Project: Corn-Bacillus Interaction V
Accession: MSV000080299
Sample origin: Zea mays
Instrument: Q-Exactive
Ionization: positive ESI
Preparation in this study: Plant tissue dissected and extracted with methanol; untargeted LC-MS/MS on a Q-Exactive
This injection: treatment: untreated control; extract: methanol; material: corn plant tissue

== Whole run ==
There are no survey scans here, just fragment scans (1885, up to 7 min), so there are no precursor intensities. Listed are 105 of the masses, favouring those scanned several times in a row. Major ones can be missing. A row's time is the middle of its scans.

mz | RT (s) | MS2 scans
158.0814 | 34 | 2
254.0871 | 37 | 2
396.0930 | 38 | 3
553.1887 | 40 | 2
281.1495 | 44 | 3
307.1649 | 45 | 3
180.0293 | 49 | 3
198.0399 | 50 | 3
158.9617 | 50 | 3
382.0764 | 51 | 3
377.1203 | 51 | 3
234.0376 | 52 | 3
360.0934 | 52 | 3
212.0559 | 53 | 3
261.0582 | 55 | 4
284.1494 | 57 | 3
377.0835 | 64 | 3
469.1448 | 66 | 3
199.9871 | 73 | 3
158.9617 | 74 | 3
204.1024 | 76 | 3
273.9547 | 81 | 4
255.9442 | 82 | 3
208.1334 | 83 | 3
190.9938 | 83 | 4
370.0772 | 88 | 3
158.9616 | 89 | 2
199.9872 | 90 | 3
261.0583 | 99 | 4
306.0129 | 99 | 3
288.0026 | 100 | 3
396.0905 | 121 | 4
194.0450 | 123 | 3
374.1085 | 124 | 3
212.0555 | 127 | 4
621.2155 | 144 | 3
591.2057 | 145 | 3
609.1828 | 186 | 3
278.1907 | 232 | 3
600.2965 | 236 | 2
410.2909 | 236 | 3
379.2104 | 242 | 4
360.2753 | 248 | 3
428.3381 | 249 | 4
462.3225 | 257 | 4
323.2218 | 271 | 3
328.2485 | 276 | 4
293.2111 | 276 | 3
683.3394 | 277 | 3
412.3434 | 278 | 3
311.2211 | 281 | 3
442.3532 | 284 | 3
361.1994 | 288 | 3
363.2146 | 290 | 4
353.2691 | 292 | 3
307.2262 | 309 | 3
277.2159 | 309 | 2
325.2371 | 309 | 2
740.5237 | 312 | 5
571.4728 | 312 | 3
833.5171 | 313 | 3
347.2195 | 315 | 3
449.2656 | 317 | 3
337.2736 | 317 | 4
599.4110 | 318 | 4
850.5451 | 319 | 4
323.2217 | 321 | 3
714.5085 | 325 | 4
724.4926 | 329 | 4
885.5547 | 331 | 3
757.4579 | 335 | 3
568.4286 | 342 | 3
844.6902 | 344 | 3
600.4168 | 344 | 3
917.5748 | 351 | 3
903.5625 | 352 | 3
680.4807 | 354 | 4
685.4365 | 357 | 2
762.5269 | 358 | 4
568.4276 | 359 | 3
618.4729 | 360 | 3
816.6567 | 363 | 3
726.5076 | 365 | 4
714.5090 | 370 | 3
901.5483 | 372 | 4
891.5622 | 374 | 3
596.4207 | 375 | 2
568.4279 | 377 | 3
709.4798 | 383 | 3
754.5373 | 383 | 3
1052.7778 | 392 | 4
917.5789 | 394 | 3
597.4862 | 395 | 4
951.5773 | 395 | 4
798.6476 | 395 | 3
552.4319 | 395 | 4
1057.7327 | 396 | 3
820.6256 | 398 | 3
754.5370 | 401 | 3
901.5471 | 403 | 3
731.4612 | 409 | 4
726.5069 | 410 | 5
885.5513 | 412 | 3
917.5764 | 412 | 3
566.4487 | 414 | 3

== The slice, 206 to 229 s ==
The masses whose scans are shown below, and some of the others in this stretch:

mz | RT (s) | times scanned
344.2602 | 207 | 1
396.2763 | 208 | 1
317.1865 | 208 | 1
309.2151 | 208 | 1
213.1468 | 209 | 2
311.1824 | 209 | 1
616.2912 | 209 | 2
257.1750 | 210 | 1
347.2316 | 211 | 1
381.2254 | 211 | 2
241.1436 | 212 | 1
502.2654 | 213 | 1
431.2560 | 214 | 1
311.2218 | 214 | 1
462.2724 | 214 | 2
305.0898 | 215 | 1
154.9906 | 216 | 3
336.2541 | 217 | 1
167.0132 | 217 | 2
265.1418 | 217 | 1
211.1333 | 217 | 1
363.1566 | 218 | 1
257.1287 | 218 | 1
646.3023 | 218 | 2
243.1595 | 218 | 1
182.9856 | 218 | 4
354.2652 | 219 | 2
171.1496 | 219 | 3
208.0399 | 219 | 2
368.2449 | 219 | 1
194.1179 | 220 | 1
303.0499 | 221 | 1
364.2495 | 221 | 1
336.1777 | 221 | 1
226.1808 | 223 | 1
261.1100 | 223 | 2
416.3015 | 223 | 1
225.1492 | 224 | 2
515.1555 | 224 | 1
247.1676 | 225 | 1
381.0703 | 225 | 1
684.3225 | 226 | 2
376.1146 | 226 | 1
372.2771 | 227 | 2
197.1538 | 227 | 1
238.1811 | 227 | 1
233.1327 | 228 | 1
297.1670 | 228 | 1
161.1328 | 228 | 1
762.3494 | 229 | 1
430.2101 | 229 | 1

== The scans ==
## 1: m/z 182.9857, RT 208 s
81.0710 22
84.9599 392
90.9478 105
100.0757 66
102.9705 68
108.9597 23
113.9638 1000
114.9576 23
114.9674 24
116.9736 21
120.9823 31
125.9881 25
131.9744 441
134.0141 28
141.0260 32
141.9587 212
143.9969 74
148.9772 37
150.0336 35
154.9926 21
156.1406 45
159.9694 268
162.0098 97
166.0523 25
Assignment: Likely inorganic or metal-containing ion. (p = 0.80)

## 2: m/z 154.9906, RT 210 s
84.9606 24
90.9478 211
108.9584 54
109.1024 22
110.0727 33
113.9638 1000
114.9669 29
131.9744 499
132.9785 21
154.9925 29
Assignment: Likely inorganic or metal-containing ion. (p = 0.80)

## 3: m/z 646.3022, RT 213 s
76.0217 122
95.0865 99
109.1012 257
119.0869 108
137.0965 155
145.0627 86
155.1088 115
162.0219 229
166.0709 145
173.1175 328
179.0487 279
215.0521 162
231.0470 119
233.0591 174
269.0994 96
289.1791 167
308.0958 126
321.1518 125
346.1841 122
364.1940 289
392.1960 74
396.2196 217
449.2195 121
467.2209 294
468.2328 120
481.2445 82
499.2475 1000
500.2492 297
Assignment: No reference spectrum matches. Ranked ion formulas (unconfirmed): C32H49NNaO9S+ 0.10. By mass alone: 137.0965 C9H13O+, 109.1012 C8H13+, 95.0865 C7H11+.

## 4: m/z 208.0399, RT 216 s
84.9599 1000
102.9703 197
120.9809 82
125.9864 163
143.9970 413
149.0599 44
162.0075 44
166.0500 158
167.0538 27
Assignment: Reads as calcium adduct ion (CaC7H10N3O2+). (p = 0.80)

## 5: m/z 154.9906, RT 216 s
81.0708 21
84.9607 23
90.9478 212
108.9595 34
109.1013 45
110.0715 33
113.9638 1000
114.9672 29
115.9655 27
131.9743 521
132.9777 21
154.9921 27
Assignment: Likely inorganic or metal-containing ion. (p = 0.80)

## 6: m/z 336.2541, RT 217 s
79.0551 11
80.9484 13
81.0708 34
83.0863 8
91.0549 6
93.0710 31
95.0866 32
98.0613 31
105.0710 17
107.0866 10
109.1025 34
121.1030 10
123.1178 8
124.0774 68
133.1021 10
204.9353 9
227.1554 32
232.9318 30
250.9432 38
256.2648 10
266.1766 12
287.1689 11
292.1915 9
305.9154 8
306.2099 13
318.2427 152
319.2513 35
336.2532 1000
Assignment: The ion is C20H34NO3+. (p = 0.99).
Peak assignments:
- 336.2532 C20H34NO3+ precursor
- 319.2513 C20H33NO2+•
- 318.2427 C20H32NO2+ (H2O lost)
- 292.1915 C17H26NO3+ (C3H8 lost)
- 266.1766 C15H24NO3+ (C5H10 lost)
- 133.1021 C10H13+
- 123.1178 C9H15+
- 107.0866 C8H11+
- 105.0710 C8H9+
- 95.0866 C7H11+
- 93.0710 C7H9+
- 91.0549 C7H7+
- 83.0863 C6H11+
- 81.0708 C6H9+
- 79.0551 C6H7+

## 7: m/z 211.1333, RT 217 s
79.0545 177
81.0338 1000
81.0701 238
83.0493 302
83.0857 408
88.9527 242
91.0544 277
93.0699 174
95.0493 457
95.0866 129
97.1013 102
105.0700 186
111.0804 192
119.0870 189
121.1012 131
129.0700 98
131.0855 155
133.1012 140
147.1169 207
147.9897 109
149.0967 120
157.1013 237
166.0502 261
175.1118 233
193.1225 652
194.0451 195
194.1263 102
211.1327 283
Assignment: The ion is C12H19O3+. (p = 1.00).
Peak assignments:
- 211.1327 C12H19O3+ precursor
- 193.1225 C12H17O2+ (H2O lost)
- 175.1118 C12H15O+ (2 H2O lost)
- 157.1013 C12H13+ (3 H2O lost)
- 149.0967 C10H13O+ (C2H6O2 lost)
- 147.1169 C11H15+ (CH2O2 + H2O lost)
- 133.1012 C10H13+ (C2H6O3 lost)
- 131.0855 C10H11+
- 129.0700 C10H9+
- 121.1012 C9H13+ (C3H6O3 lost)
- 111.0804 C7H11O+ (C5H8O2 lost)
- 105.0700 C8H9+ (C4H10O3 lost)
- 97.1013 C7H13+ (C5H6O3 lost)
- 95.0866 C7H11+ (C5H8O3 lost)
- 95.0493 C6H7O+ (C6H12O2 lost)
- 93.0699 C7H9+ (C5H10O3 lost)
- 91.0544 C7H7+ (C5H12O3 lost)
- 83.0857 C6H11+ (C6H8O3 lost)
- 83.0493 C5H7O+ (C7H12O2 lost)
- 81.0701 C6H9+ (C6H10O3 lost)
- 81.0338 C5H5O+ (C7H14O2 lost)
- 79.0545 C6H7+ (C6H12O3 lost)

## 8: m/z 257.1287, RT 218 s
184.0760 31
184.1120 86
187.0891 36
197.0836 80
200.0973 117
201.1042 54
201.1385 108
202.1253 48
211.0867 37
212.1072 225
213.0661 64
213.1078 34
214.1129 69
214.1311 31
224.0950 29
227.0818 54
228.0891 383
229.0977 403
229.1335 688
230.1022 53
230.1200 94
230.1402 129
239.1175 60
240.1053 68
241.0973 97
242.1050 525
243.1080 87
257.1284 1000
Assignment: The ion is C15H17N2O2+. (p = 1.00).
Peak assignments:
- 257.1284 C15H17N2O2+ precursor
- 242.1050 C14H14N2O2+•
- 241.0973 C14H13N2O2+ (CH4 lost)
- 239.1175 C15H15N2O+ (H2O lost)
- 229.1335 C14H17N2O+ (CO lost)
- 229.0977 C13H13N2O2+ (C2H4 lost)
- 228.0891 C13H12N2O2+•
- 227.0818 C13H11N2O2+ (C2H6 lost)
- 213.0661 C12H9N2O2+ (C3H8 lost)
- 212.1072 C14H14NO+ (CH3NO lost)
- 211.0867 C13H11N2O+ (C2H6O lost)
- 201.1385 C13H17N2+ (C2O2 lost)
- 197.0836 C13H11NO+•
- 184.1120 C13H14N+ (C2H3NO2 lost)
- 184.0760 C12H10NO+ (C3H7NO lost)

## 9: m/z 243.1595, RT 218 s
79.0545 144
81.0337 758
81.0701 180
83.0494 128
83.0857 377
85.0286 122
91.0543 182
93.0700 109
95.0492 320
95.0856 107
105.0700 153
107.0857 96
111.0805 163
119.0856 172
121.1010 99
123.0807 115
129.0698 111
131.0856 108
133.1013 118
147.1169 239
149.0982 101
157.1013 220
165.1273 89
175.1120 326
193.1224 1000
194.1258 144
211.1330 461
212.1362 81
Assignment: C13H23O4+; most likely C13H22O4 as [M+H]+. No structure assigned. (p = 0.96).
Peak assignments:
- 211.1330 C12H19O3+ (CH4O lost)
- 193.1224 C12H17O2+
- 175.1120 C12H15O+
- 165.1273 C11H17O+ (C2H6O3 lost)
- 157.1013 C12H13+
- 147.1169 C11H15+
- 133.1013 C10H13+
- 131.0856 C10H11+
- 129.0698 C10H9+
- 123.0807 C8H11O+ (C5H12O3 lost)
- 121.1010 C9H13+ (C4H10O4 lost)
- 119.0856 C9H11+
- 111.0805 C7H11O+ (C6H12O3 lost)
- 107.0857 C8H11+ (C5H12O4 lost)
- 105.0700 C8H9+
- 95.0856 C7H11+ (C6H12O4 lost)
- 95.0492 C6H7O+ (C7H16O3 lost)
- 93.0700 C7H9+ (C6H14O4 lost)
- 91.0543 C7H7+
- 85.0286 C4H5O2+ (C9H18O2 lost)
- 83.0857 C6H11+ (C7H12O4 lost)
- 83.0494 C5H7O+ (C8H16O3 lost)
- 81.0701 C6H9+ (C7H14O4 lost)
- 81.0337 C5H5O+ (C8H18O3 lost)
- 79.0545 C6H7+ (C7H16O4 lost)

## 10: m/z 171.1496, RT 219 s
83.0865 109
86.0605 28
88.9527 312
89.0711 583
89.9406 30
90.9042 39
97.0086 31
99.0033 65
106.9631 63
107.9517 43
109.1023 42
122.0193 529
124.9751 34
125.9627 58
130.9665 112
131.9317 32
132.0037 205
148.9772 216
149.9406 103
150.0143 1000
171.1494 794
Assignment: Best ion formula, uncertain: C9H19N2O+. The call may need more than this one scan. Much of the strong signal is not assigned to this ion.

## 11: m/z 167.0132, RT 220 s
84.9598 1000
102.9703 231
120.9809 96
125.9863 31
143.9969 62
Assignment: Likely inorganic or metal-containing ion. (p = 0.80)

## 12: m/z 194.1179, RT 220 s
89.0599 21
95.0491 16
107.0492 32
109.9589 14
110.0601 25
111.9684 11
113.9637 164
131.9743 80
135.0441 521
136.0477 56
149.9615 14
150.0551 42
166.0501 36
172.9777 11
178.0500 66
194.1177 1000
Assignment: Best ion formula, uncertain: C11H16NO2+. (p = 0.79).
Peak assignments:
- 194.1177 C11H16NO2+ precursor
- 150.0551 C8H8NO2+ (C3H8 lost)
- 135.0441 C8H7O2+ (C3H9N lost)
- 110.0601 C6H8NO+ (C5H8O lost)
- 107.0492 C7H7O+ (C4H9NO lost)

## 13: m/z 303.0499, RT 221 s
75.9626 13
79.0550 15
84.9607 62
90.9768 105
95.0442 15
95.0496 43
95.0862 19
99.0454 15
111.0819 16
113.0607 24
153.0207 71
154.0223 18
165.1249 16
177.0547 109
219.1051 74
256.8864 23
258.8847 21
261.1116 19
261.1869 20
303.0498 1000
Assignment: Best ion formula, uncertain: C15H11O7+.

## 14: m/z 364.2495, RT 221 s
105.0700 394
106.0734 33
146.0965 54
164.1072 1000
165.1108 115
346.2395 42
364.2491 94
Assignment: Best ion formula, uncertain: C21H34NO4+. (p = 0.65).
Peak assignments:
- 364.2491 C21H34NO4+ precursor
- 346.2395 C21H32NO3+ (H2O lost)
- 164.1072 C10H14NO+
- 146.0965 C10H12N+
- 105.0700 C8H9+

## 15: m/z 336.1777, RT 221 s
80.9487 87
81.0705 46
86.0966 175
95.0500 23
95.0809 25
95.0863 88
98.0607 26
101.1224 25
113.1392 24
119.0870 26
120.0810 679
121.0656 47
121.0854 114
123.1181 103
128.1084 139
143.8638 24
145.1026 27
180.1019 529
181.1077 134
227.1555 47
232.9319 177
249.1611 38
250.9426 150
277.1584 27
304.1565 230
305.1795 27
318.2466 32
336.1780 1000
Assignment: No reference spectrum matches. No confident formula. By mass alone: 121.0656 C8H9O+, 120.0810 C8H10N+, 95.0863 C7H11+, 86.0966 C5H12N+, 81.0705 C6H9+. Commonly read as 120.0810 (phenylalanine immonium), 86.0966 (leucine or isoleucine immonium), though other structures fit.

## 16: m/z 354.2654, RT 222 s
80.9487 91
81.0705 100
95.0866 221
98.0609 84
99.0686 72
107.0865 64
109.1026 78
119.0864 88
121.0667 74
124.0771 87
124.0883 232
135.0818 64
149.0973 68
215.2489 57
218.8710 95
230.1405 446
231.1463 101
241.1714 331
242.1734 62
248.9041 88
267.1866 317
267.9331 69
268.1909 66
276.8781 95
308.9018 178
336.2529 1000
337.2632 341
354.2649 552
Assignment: The ion is C20H36NO4+. (p = 0.97).
Peak assignments:
- 354.2649 C20H36NO4+ precursor
- 337.2632 C20H35NO3+•
- 336.2529 C20H34NO3+ (H2O lost)
- 119.0864 C9H11+
- 107.0865 C8H11+
- 98.0609 C5H8NO+
- 95.0866 C7H11+
- 81.0705 C6H9+

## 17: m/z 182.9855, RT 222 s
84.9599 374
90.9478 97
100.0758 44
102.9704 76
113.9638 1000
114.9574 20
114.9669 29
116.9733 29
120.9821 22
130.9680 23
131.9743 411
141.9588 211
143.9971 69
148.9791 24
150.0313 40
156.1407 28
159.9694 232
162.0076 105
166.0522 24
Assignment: Likely inorganic or metal-containing ion. (p = 0.80)

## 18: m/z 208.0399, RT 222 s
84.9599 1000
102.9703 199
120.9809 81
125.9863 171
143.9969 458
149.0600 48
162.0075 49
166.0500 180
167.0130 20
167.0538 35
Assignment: Reads as calcium adduct ion (CaC7H10N3O2+). This scan alone may not settle the call. (p = 0.76)

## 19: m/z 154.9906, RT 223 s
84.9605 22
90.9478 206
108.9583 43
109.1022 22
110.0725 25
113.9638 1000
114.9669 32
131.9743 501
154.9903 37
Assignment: Likely inorganic or metal-containing ion. (p = 0.80)

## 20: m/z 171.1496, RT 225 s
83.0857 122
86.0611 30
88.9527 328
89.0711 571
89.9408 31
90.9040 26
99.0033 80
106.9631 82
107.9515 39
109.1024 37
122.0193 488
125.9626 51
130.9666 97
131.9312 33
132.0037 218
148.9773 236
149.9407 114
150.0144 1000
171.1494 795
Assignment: Best ion formula, uncertain: C9H19N2O+. The call may need more than this one scan. Much of the strong signal is not assigned to this ion.

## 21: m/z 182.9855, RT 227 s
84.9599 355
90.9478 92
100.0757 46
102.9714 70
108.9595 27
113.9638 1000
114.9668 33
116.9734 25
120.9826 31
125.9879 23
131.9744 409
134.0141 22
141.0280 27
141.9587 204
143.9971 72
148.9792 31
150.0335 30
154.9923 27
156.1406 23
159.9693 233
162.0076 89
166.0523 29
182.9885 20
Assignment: Likely inorganic or metal-containing ion. (p = 0.80)

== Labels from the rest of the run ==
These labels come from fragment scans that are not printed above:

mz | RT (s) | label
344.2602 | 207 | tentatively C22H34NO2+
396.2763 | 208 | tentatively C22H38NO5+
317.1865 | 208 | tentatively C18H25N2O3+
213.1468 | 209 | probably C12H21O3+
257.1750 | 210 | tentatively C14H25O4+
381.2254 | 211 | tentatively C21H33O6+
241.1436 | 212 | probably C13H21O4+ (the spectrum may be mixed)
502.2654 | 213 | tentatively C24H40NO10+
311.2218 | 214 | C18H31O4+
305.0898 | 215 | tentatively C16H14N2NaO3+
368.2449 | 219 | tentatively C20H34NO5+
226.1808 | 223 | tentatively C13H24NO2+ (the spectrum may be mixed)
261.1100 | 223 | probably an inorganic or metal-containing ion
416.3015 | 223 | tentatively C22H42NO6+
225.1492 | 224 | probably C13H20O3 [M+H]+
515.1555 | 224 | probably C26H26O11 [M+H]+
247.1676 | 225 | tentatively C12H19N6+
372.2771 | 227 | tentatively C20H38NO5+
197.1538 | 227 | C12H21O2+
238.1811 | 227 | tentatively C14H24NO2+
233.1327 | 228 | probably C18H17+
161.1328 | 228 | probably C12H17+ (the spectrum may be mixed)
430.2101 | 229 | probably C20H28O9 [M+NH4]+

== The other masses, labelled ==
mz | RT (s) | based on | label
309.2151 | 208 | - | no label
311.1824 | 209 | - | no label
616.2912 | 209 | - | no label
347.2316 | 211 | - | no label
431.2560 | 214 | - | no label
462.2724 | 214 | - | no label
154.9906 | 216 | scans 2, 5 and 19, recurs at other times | probably an inorganic or metal-containing ion (perhaps background, or a peak's tail)
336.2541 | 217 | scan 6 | C20H34NO3+
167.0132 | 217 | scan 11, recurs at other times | probably an inorganic or metal-containing ion (perhaps background, or a peak's tail)
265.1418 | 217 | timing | probably [M+Na]+ of the molecule that gives 243.1595 (C13H22O4)
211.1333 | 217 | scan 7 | C12H19O3+
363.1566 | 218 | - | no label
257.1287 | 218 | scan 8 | C15H17N2O2+
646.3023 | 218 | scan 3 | no label
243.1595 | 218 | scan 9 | probably C13H22O4 [M+H]+
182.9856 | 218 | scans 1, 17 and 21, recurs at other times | probably an inorganic or metal-containing ion (perhaps background, or a peak's tail)
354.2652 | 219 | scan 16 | C20H36NO4+
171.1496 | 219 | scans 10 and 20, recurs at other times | tentatively C9H19N2O+ (the spectrum may be mixed) (perhaps background, or a peak's tail)
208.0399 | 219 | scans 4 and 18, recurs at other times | probably a calcium adduct ion (perhaps background, or a peak's tail)
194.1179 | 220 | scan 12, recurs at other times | tentatively C11H16NO2+ (perhaps background, or a peak's tail)
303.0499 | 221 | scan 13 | tentatively C15H11O7+
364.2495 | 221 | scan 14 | tentatively C21H34NO4+
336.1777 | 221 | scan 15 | no label
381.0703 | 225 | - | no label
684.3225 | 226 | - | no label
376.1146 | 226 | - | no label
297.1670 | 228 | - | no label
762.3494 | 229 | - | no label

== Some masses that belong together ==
- At 218 s, 2 masses probably come from one molecule, C13H22O4: 243.1595 [M+H]+ and 265.1418 [M+Na]+.